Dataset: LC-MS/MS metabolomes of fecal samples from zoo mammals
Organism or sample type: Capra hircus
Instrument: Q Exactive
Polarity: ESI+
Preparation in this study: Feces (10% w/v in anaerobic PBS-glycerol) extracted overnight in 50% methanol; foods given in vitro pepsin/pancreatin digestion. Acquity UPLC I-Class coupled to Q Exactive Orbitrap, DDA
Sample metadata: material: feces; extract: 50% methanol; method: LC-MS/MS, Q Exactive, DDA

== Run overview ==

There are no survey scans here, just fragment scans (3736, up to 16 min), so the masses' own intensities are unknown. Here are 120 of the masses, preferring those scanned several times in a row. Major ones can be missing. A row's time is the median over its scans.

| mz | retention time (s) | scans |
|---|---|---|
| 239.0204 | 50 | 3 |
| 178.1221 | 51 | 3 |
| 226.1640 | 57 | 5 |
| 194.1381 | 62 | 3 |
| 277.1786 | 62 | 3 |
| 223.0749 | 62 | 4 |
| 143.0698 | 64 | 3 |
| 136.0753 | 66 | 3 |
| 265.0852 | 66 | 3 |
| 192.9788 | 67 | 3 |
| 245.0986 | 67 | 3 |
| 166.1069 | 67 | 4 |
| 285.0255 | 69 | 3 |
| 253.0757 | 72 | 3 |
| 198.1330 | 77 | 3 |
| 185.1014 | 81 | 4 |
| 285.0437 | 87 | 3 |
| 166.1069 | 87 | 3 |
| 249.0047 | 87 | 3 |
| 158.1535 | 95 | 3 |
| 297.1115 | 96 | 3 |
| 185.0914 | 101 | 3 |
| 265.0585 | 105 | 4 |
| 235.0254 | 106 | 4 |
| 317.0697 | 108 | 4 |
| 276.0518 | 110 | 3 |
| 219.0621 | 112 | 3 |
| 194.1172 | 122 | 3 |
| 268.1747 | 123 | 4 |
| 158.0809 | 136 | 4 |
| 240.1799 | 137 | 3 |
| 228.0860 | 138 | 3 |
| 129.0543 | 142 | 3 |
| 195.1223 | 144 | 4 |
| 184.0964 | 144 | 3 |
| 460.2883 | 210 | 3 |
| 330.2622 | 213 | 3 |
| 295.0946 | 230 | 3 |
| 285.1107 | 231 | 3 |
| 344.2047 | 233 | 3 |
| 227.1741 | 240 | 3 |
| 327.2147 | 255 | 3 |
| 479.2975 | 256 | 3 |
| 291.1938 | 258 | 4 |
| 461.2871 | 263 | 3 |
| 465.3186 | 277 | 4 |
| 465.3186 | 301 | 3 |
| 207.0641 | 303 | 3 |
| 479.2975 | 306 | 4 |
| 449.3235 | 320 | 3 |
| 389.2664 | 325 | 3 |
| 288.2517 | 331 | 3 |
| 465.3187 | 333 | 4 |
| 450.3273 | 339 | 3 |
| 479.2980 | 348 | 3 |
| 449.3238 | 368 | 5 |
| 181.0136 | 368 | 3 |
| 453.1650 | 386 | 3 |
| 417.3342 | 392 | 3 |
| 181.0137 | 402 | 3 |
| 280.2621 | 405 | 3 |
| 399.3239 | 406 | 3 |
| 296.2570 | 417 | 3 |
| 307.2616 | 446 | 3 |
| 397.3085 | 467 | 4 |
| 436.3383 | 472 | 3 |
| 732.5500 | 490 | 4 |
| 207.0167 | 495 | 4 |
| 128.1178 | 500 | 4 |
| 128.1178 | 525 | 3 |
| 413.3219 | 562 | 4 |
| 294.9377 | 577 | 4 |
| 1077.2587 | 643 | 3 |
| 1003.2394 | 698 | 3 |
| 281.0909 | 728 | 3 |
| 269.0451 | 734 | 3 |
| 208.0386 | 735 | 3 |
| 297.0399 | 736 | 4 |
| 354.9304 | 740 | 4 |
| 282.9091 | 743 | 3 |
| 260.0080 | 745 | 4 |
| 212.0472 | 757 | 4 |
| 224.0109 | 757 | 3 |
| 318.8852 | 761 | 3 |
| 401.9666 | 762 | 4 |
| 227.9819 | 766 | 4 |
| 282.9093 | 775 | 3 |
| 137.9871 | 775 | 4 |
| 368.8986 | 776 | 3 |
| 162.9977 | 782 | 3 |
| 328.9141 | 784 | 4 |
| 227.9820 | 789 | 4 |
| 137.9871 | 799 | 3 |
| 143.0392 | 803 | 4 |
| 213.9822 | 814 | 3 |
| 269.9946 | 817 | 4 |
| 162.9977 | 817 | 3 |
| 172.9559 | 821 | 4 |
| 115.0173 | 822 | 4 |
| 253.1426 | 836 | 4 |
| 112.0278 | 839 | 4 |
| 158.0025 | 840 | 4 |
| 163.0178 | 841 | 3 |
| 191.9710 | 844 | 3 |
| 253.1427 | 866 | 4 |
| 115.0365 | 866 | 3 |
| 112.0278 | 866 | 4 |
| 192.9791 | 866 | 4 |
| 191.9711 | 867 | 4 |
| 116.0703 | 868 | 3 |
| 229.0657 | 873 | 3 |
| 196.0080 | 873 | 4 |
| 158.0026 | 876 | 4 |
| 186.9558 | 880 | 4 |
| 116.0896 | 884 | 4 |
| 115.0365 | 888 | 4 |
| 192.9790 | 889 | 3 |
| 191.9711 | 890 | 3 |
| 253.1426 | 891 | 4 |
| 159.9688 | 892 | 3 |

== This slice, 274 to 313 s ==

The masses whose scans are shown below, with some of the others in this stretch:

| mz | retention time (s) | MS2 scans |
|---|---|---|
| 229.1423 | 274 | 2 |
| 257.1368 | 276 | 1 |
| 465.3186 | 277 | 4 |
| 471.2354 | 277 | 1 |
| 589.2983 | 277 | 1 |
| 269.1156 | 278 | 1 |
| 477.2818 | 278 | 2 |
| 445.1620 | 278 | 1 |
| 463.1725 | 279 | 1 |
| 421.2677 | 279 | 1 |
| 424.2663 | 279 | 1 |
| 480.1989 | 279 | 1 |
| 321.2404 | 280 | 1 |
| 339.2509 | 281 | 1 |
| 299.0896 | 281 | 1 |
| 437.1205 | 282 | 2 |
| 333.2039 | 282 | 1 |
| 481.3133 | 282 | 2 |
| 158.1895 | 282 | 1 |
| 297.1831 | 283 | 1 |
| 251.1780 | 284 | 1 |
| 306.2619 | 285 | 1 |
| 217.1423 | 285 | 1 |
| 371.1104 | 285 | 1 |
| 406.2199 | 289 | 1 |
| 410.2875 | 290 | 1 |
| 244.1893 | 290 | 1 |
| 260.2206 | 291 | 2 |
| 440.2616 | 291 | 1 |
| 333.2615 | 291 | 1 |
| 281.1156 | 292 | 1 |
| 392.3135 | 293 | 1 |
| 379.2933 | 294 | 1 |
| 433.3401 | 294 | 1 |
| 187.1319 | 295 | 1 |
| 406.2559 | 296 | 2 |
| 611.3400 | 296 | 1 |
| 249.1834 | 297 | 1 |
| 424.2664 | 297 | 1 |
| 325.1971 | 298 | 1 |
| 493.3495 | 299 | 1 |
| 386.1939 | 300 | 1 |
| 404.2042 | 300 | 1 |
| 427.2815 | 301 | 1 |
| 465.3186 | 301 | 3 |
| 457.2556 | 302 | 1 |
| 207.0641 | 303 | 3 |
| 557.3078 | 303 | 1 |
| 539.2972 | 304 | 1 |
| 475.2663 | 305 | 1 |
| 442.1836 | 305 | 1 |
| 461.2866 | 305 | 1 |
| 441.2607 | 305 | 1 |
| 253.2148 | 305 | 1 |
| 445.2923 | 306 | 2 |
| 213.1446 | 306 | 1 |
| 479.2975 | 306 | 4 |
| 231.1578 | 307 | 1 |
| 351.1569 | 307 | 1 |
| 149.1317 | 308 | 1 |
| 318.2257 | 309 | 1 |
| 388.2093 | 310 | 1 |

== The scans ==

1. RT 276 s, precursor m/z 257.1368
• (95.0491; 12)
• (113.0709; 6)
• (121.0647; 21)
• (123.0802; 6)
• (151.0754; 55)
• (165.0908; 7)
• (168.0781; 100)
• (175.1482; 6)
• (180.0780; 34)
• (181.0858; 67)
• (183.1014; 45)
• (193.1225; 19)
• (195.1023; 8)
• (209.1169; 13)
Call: Likely formula C13H20O5 ([M+H]+, ion C13H21O5+). (p = 0.99).
Assigned peaks: 209.1169 C12H17O3+ (CH4O2 lost); 195.1023 C11H15O3+ (C2H6O2 lost); 193.1225 C12H17O2+ (CH2O2 + H2O lost); 183.1014 C10H15O3+ (C3H6O2 lost); 181.0858 C10H13O3+ (C3H8O2 lost); 180.0780 C10H12O3+•; 168.0781 C9H12O3+•; 165.0908 C10H13O2+ (C3H8O3 lost); 151.0754 C9H11O2+; 123.0802 C8H11O+; 121.0647 C8H9O+; 95.0491 C6H7O+

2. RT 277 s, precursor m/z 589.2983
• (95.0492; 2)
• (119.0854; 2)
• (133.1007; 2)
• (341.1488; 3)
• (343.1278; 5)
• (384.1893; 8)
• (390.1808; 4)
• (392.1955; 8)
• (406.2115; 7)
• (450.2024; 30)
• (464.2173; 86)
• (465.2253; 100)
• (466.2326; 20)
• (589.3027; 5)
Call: Likely formula C33H40N4O6 ([M+H]+, ion C33H41N4O6+). (p = 0.95). Likely class: Tetrapyrroles and derivatives.
Assigned peaks: 589.3027 C33H41N4O6+ (precursor); 466.2326 C26H32N3O5+; 464.2173 C26H30N3O5+; 450.2024 C25H28N3O5+; 406.2115 C24H28N3O3+; 392.1955 C23H26N3O3+; 390.1808 C23H24N3O3+; 343.1278 C18H19N2O5+
Ranked candidates for C33H40N4O6 [M+H]+: CC=C1C(=CC2=NC(=Cc3[nH]c(CC4NC(=O)C(CC)=C4C)c(C)c3CCC(=O)O)C(CCC(=O)O)=C2C)NC(=O)C1C (in silico): 13%; none of these: 87%

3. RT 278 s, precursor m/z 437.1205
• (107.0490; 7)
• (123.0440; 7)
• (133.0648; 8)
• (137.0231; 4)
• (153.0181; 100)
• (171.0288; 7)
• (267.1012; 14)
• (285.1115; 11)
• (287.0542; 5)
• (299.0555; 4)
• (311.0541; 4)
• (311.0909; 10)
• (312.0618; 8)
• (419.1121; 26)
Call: Ion formula C24H21O8+; adduct and structure open. (p = 0.96).
Assigned peaks: 419.1121 C24H19O7+ (H2O lost); 311.0909 C18H15O5+; 299.0555 C16H11O6+; 287.0542 C15H11O6+; 285.1115 C17H17O4+; 267.1012 C17H15O3+; 171.0288 C7H7O5+; 153.0181 C7H5O4+; 137.0231 C7H5O3+; 133.0648 C9H9O+; 123.0440 C7H7O2+; 107.0490 C7H7O+

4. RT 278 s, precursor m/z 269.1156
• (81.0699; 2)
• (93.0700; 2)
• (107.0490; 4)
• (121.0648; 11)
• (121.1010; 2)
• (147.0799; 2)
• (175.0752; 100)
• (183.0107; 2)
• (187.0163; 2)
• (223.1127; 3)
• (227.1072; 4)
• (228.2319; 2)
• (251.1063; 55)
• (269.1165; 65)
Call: Ion formula C17H17O3+; adduct and structure open. (p = 1.00).
Assigned peaks: 269.1165 C17H17O3+ (precursor); 251.1063 C17H15O2+ (H2O lost); 175.0752 C11H11O2+ (C6H6O lost); 121.0648 C8H9O+; 107.0490 C7H7O+

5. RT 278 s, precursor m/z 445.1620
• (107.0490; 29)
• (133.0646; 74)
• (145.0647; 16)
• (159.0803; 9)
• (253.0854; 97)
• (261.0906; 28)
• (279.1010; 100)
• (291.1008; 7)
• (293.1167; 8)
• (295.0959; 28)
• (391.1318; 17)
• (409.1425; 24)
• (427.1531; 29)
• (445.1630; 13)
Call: Likely formula C27H24O6 ([M+H]+, ion C27H25O6+). (p = 0.94).
Assigned peaks: 445.1630 C27H25O6+ (precursor); 427.1531 C27H23O5+ (H2O lost); 409.1425 C27H21O4+ (2 H2O lost); 391.1318 C27H19O3+ (3 H2O lost); 295.0959 C18H15O4+; 293.1167 C19H17O3+; 291.1008 C19H15O3+; 279.1010 C18H15O3+; 261.0906 C18H13O2+; 253.0854 C16H13O3+; 159.0803 C11H11O+; 145.0647 C10H9O+; 133.0646 C9H9O+; 107.0490 C7H7O+

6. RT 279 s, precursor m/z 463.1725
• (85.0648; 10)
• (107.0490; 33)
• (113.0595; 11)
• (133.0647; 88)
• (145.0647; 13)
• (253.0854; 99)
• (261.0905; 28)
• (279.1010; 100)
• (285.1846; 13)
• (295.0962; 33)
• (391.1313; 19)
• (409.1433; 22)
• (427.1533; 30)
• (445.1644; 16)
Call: Ion formula probably C27H27O7+. (p = 0.87).
Assigned peaks: 445.1644 C27H25O6+ (H2O lost); 427.1533 C27H23O5+ (2 H2O lost); 409.1433 C27H21O4+ (3 H2O lost); 391.1313 C27H19O3+; 295.0962 C18H15O4+; 279.1010 C18H15O3+; 261.0905 C18H13O2+; 253.0854 C16H13O3+; 145.0647 C10H9O+; 133.0647 C9H9O+; 113.0595 C6H9O2+; 107.0490 C7H7O+; 85.0648 C5H9O+

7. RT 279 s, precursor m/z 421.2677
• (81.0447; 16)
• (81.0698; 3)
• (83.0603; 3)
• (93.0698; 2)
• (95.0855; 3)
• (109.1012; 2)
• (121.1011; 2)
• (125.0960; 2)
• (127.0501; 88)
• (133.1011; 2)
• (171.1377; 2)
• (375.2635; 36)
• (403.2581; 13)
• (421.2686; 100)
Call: Ion formula C23H37N2O5+; adduct and structure open. (p = 0.93).
Assigned peaks: 421.2686 C23H37N2O5+ (precursor); 403.2581 C23H35N2O4+ (H2O lost); 375.2635 C22H35N2O3+ (CH2O2 lost); 127.0501 C5H7N2O2+; 81.0447 C4H5N2+

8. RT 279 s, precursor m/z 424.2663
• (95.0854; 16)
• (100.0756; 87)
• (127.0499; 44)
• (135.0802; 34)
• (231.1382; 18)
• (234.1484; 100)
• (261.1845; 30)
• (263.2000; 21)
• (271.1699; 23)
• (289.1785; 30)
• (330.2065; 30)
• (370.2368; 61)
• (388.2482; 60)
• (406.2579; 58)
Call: Ion formula probably C23H38NO6+. (p = 0.63).
Assigned peaks: 406.2579 C23H36NO5+ (H2O lost); 388.2482 C23H34NO4+ (2 H2O lost); 370.2368 C23H32NO3+ (3 H2O lost); 330.2065 C20H28NO3+; 289.1785 C18H25O3+; 263.2000 C17H27O2+; 261.1845 C17H25O2+; 234.1484 C14H20NO2+; 231.1382 C15H19O2+; 135.0802 C9H11O+; 100.0756 C5H10NO+; 95.0854 C7H11+

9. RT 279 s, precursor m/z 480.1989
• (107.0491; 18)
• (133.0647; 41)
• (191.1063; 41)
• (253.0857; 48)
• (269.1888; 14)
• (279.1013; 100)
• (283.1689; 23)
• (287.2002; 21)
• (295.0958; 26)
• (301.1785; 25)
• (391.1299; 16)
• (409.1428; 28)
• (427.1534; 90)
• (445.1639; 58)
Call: Likely formula C27H26O7 ([M+NH4]+, ion C27H30NO7+). (p = 0.98).
Assigned peaks: 445.1639 C27H25O6+ (H2O + NH3 lost); 427.1534 C27H23O5+ (2 H2O + NH3 lost); 409.1428 C27H21O4+; 301.1785 C19H25O3+; 295.0958 C18H15O4+; 283.1689 C19H23O2+; 279.1013 C18H15O3+; 269.1888 C19H25O+; 253.0857 C16H13O3+; 191.1063 C12H15O2+; 133.0647 C9H9O+; 107.0491 C7H7O+

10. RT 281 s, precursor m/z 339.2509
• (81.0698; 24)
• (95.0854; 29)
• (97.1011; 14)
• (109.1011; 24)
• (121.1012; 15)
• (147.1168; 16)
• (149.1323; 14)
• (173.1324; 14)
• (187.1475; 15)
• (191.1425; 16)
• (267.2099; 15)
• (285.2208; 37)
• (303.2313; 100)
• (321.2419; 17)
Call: Ion formula C20H35O4+; adduct and structure open. (p = 1.00).
Assigned peaks: 321.2419 C20H33O3+ (H2O lost); 303.2313 C20H31O2+ (2 H2O lost); 285.2208 C20H29O+ (3 H2O lost); 267.2099 C20H27+; 191.1425 C13H19O+; 173.1324 C13H17+; 149.1323 C11H17+; 147.1168 C11H15+; 121.1012 C9H13+; 109.1011 C8H13+; 97.1011 C7H13+; 95.0854 C7H11+; 81.0698 C6H9+

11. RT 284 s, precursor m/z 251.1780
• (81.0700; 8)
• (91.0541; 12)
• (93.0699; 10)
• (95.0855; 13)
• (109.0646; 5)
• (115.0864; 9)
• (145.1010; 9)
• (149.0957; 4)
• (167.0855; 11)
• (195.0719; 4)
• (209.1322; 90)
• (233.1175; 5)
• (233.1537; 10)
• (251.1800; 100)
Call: Ion formula probably C19H23+. (p = 0.80).
Assigned peaks: 251.1800 C19H23+ (precursor); 209.1322 C16H17+ (C3H6 lost); 167.0855 C13H11+ (C6H12 lost); 145.1010 C11H13+; 95.0855 C7H11+; 93.0699 C7H9+; 91.0541 C7H7+; 81.0700 C6H9+

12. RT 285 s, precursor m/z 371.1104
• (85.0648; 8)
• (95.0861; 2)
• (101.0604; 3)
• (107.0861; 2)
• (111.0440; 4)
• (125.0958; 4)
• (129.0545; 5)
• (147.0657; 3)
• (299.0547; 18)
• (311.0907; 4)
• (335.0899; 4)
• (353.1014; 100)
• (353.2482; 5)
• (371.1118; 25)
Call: Likely formula C20H18O7 ([M+H]+, ion C20H19O7+). (p = 0.95).
Assigned peaks: 371.1118 C20H19O7+ (precursor); 353.1014 C20H17O6+ (H2O lost); 311.0907 C18H15O5+ (C2H4O2 lost); 299.0547 C16H11O6+ (C4H8O lost); 129.0545 C6H9O3+; 125.0958 C8H13O+; 85.0648 C5H9O+

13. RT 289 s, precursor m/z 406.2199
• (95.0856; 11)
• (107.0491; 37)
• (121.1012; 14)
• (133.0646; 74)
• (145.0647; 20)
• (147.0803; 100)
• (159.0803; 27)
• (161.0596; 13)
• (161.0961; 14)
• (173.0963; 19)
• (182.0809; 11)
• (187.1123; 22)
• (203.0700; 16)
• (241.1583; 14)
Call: Ion formula probably C22H32NO6+. (p = 0.83).
Assigned peaks: 241.1583 C17H21O+; 203.0700 C12H11O3+; 187.1123 C13H15O+; 182.0809 C9H12NO3+; 173.0963 C12H13O+; 161.0961 C11H13O+; 161.0596 C10H9O2+; 159.0803 C11H11O+; 147.0803 C10H11O+; 145.0647 C10H9O+; 133.0646 C9H9O+; 121.1012 C9H13+; 107.0491 C7H7O+; 95.0856 C7H11+

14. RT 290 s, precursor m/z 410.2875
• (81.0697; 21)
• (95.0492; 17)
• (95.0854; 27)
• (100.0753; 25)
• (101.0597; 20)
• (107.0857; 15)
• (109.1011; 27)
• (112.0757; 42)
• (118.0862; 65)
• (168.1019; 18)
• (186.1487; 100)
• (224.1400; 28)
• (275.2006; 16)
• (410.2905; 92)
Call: Ion formula probably C23H40NO5+. (p = 0.70).
Assigned peaks: 410.2905 C23H40NO5+ (precursor); 275.2006 C18H27O2+; 224.1400 C13H20O3+•; 186.1487 C10H20NO2+; 168.1019 C9H14NO2+; 118.0862 C5H12NO2+; 112.0757 C6H10NO+; 109.1011 C8H13+; 107.0857 C8H11+; 101.0597 C5H9O2+; 100.0753 C5H10NO+; 95.0854 C7H11+; 95.0492 C6H7O+; 81.0697 C6H9+

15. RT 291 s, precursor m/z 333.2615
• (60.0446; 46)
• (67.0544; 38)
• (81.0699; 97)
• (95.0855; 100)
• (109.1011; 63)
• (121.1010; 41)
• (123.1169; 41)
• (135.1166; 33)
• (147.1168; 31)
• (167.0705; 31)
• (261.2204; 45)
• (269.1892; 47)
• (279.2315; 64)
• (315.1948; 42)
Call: Likely formula C18H36O5 ([M+H]+, ion C18H37O5+). (p = 0.95). Likely class: Fatty Acyls.
Assigned peaks: 279.2315 C18H31O2+ (3 H2O lost); 261.2204 C18H29O+; 147.1168 C11H15+; 135.1166 C10H15+; 123.1169 C9H15+; 121.1010 C9H13+; 109.1011 C8H13+; 95.0855 C7H11+; 81.0699 C6H9+; 67.0544 C5H7+

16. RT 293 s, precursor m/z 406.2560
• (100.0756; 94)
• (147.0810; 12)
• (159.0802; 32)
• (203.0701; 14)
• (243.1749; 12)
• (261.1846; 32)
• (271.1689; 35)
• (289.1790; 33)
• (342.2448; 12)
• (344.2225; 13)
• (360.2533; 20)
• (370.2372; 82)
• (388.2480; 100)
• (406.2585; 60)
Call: Ion formula C23H36NO5+; adduct and structure open. (p = 0.99).
Assigned peaks: 406.2585 C23H36NO5+ (precursor); 388.2480 C23H34NO4+ (H2O lost); 370.2372 C23H32NO3+ (2 H2O lost); 360.2533 C22H34NO3+ (CH2O2 lost); 344.2225 C21H30NO3+ (C2H6O2 lost); 289.1790 C18H25O3+; 271.1689 C18H23O2+; 261.1846 C17H25O2+; 243.1749 C17H23O+; 203.0701 C12H11O3+; 159.0802 C11H11O+; 147.0810 C10H11O+; 100.0756 C5H10NO+

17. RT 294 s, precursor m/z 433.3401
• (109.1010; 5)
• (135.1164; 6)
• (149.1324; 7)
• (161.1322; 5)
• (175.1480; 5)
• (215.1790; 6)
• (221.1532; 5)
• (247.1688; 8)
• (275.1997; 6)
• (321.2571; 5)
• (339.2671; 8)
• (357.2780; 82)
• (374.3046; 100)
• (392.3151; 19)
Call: Ion formula C26H45N2O3+; adduct and structure open. Another ion of the same compound would help confirm this. (p = 0.90).
Assigned peaks: 392.3151 C24H42NO3+ (C2H3N lost); 374.3046 C24H40NO2+ (C2H5NO lost); 357.2780 C24H37O2+ (C2H8N2O lost); 339.2671 C24H35O+; 321.2571 C24H33+; 275.1997 C18H27O2+; 247.1688 C16H23O2+; 221.1532 C14H21O2+; 215.1790 C16H23+; 175.1480 C13H19+; 161.1322 C12H17+; 149.1324 C11H17+; 135.1164 C10H15+; 109.1010 C8H13+

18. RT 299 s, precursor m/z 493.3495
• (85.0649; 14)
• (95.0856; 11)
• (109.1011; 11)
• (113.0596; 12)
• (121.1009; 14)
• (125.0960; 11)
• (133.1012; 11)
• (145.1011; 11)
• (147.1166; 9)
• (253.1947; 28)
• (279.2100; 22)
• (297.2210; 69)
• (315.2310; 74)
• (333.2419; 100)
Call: Likely formula C29H48O6 ([M+H]+, ion C29H49O6+). (p = 0.73).
Assigned peaks: 333.2419 C21H33O3+; 315.2310 C21H31O2+; 253.1947 C19H25+; 147.1166 C11H15+; 145.1011 C11H13+; 133.1012 C10H13+; 125.0960 C8H13O+; 121.1009 C9H13+; 113.0596 C6H9O2+; 109.1011 C8H13+; 95.0856 C7H11+; 85.0649 C5H9O+

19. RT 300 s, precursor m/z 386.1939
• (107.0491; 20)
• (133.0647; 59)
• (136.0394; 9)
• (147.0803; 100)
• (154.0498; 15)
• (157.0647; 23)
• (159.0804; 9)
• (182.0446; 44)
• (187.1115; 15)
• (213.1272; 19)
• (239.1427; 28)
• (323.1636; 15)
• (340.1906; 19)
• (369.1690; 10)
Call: Ion formula C22H28NO5+; adduct and structure open. (p = 0.97).
Assigned peaks: 369.1690 C22H25O5+ (NH3 lost); 340.1906 C21H26NO3+ (CH2O2 lost); 323.1636 C21H23O3+ (CH5NO2 lost); 239.1427 C17H19O+; 213.1272 C15H17O+; 187.1115 C13H15O+; 182.0446 C8H8NO4+; 159.0804 C11H11O+; 157.0647 C11H9O+; 154.0498 C7H8NO3+; 147.0803 C10H11O+; 136.0394 C7H6NO2+; 133.0647 C9H9O+; 107.0491 C7H7O+

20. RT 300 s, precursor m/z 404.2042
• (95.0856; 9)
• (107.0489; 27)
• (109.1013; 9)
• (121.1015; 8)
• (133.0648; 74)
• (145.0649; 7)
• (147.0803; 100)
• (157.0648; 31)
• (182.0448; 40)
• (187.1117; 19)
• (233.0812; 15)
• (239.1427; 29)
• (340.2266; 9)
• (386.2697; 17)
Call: Ion formula probably C22H30NO6+. Another ion of the same compound would help confirm this. (p = 0.80).
Assigned peaks: 239.1427 C17H19O+; 233.0812 C13H13O4+; 187.1117 C13H15O+; 182.0448 C8H8NO4+; 157.0648 C11H9O+; 147.0803 C10H11O+; 145.0649 C10H9O+; 133.0648 C9H9O+; 121.1015 C9H13+; 109.1013 C8H13+; 107.0489 C7H7O+; 95.0856 C7H11+

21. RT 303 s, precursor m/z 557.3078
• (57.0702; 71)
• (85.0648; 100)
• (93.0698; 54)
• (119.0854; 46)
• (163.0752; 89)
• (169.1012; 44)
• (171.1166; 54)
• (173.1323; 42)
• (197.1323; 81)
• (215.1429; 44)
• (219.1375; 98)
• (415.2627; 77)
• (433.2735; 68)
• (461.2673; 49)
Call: Likely formula C32H44O8 ([M+H]+, ion C32H45O8+). (p = 0.84).
Assigned peaks: 461.2673 C30H37O4+; 433.2735 C29H37O3+; 415.2627 C29H35O2+; 219.1375 C14H19O2+; 215.1429 C15H19O+; 197.1323 C15H17+; 173.1323 C13H17+; 171.1166 C13H15+; 169.1012 C13H13+; 163.0752 C10H11O2+; 119.0854 C9H11+; 93.0698 C7H9+; 85.0648 C5H9O+; 57.0702 C4H9+

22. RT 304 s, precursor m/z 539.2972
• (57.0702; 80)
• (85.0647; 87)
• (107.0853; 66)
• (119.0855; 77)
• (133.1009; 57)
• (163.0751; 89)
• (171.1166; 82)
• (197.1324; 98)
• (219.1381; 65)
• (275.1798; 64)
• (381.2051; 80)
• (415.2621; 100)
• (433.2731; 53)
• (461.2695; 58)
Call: Comes out with scan 21, and the two masses fit one molecule, C32H44O8, as [M+H]+ there and [M+H-H2O]+ here. So this ion is probably C32H43O7+.
Assigned peaks: 461.2695 C30H37O4+ (C2H6O3 lost); 433.2731 C29H37O3+; 415.2621 C29H35O2+; 381.2051 C24H29O4+; 275.1798 C21H23+; 219.1381 C14H19O2+; 197.1324 C15H17+; 171.1166 C13H15+; 163.0751 C10H11O2+; 133.1009 C10H13+; 119.0855 C9H11+; 107.0853 C8H11+; 85.0647 C5H9O+; 57.0702 C4H9+

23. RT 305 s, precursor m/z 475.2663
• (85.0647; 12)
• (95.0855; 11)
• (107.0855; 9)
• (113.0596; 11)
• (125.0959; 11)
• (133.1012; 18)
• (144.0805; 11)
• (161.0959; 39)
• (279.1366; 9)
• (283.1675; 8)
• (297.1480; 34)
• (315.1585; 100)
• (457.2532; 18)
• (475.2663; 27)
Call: Ion formula C27H39O7+; adduct and structure open. (p = 0.97).
Assigned peaks: 475.2663 C27H39O7+ (precursor); 315.1585 C19H23O4+; 297.1480 C19H21O3+; 161.0959 C11H13O+; 133.1012 C10H13+; 125.0959 C8H13O+; 113.0596 C6H9O2+; 107.0855 C8H11+; 95.0855 C7H11+; 85.0647 C5H9O+

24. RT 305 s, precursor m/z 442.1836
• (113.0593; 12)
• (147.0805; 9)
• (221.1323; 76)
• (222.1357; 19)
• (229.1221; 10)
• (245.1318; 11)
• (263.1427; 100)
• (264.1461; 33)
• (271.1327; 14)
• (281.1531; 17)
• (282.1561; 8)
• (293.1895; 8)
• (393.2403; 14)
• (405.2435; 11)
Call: Not annotated.

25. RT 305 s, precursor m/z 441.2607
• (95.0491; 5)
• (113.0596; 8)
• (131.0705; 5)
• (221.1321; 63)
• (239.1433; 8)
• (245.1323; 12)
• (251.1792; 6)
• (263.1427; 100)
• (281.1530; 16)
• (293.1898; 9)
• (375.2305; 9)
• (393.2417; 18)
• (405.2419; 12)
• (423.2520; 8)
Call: Ion formula C27H37O5+; adduct and structure open. (p = 1.00).
Assigned peaks: 423.2520 C27H35O4+ (H2O lost); 405.2419 C27H33O3+ (2 H2O lost); 393.2417 C26H33O3+ (CH4O2 lost); 375.2305 C26H31O2+; 293.1898 C21H25O+; 281.1530 C19H21O2+; 263.1427 C19H19O+; 251.1792 C19H23+; 239.1433 C17H19O+; 221.1321 C17H17+; 131.0705 C6H11O3+; 113.0596 C6H9O2+; 95.0491 C6H7O+

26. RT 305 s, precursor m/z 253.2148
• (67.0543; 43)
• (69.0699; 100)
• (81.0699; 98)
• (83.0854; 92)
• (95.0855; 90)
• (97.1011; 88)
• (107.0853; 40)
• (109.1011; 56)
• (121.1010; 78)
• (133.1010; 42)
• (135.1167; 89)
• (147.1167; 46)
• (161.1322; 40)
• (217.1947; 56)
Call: Ion formula C16H29O2+; adduct and structure open. (p = 1.00). Likely class: Fatty Acyls.
Assigned peaks: 217.1947 C16H25+ (2 H2O lost); 135.1167 C10H15+; 133.1010 C10H13+; 121.1010 C9H13+; 109.1011 C8H13+; 107.0853 C8H11+; 97.1011 C7H13+; 95.0855 C7H11+; 83.0854 C6H11+; 81.0699 C6H9+; 69.0699 C5H9+; 67.0543 C5H7+

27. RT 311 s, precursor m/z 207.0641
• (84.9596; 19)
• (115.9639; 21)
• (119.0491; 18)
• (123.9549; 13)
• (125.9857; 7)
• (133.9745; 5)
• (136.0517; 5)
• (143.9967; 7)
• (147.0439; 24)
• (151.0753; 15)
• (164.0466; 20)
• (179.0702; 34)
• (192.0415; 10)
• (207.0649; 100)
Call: Ion formula C11H11O4+; adduct and structure open. (p = 1.00).
Assigned peaks: 207.0649 C11H11O4+ (precursor); 192.0415 C10H8O4+•; 179.0702 C10H11O3+ (CO lost); 164.0466 C9H8O3+•; 151.0753 C9H11O2+ (C2O2 lost); 147.0439 C9H7O2+ (C2H4O2 lost); 136.0517 C8H8O2+•; 119.0491 C8H7O+ (C3H4O3 lost)

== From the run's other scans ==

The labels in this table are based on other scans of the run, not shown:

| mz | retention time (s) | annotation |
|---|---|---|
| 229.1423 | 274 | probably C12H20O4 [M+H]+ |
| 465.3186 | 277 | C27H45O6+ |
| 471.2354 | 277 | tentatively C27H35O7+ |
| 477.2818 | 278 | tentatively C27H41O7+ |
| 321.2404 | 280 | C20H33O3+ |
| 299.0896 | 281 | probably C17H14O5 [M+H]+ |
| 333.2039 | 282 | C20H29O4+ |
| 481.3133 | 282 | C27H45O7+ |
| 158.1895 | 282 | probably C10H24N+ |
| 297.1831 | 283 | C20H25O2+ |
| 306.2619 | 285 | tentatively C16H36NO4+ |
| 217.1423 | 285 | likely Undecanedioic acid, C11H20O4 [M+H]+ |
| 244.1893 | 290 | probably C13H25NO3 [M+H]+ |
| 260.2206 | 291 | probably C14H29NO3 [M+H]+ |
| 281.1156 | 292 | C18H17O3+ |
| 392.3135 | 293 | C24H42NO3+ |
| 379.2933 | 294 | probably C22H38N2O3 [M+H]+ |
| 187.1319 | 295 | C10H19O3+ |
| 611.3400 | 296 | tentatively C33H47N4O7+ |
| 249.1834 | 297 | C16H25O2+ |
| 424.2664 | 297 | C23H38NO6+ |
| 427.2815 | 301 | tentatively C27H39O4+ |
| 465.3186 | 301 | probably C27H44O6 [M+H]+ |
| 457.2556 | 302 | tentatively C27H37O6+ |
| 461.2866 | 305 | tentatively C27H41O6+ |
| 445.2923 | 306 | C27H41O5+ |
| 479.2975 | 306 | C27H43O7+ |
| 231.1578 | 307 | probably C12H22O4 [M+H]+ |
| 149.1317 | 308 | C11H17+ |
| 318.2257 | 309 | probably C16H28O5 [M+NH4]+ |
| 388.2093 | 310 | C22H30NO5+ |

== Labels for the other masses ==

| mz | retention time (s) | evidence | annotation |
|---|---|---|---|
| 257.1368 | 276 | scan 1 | probably C13H20O5 [M+H]+ |
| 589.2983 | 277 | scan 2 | probably C33H40N4O6 [M+H]+ |
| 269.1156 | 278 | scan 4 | C17H17O3+ |
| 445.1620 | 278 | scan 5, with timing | probably [M+H-H2O]+ of the molecule that gives 480.1989 (C27H26O7) |
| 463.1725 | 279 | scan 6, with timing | probably [M+H]+ of the molecule that gives 480.1989 (C27H26O7) |
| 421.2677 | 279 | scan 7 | C23H37N2O5+ |
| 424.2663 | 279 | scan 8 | tentatively C23H38NO6+ |
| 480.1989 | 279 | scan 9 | probably C27H26O7 [M+NH4]+ |
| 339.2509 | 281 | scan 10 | C20H35O4+ |
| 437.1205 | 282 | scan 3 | C24H21O8+ |
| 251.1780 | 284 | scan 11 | tentatively C19H23+ |
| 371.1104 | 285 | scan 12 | probably C20H18O7 [M+H]+ |
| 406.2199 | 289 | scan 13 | tentatively C22H32NO6+ |
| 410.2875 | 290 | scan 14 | tentatively C23H40NO5+ |
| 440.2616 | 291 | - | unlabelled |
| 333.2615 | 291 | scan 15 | probably C18H36O5 [M+H]+ |
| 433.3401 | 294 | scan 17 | probably C26H45N2O3+ |
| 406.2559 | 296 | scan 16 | C23H36NO5+ |
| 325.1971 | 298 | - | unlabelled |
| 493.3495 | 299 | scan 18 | probably C29H48O6 [M+H]+ |
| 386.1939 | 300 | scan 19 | C22H28NO5+ |
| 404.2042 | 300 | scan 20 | tentatively C22H30NO6+ |
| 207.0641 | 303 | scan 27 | C11H11O4+ |
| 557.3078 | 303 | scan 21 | probably C32H44O8 [M+H]+ |
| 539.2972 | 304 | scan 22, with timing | probably [M+H-H2O]+ of the molecule that gives 557.3078 (C32H44O8) |
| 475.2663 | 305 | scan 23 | C27H39O7+ |
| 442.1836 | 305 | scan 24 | unlabelled |
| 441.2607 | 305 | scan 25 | C27H37O5+ |
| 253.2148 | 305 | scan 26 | C16H29O2+ |
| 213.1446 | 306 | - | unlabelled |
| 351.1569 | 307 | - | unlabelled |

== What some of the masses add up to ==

- At 279 s, 3 masses probably come from one molecule, C27H26O7: 480.1989 [M+NH4]+, 463.1725 [M+H]+ and 445.1620 [M+H-H2O]+.
- At 303 s, 2 masses probably come from one molecule, C32H44O8: 557.3078 [M+H]+ and 539.2972 [M+H-H2O]+.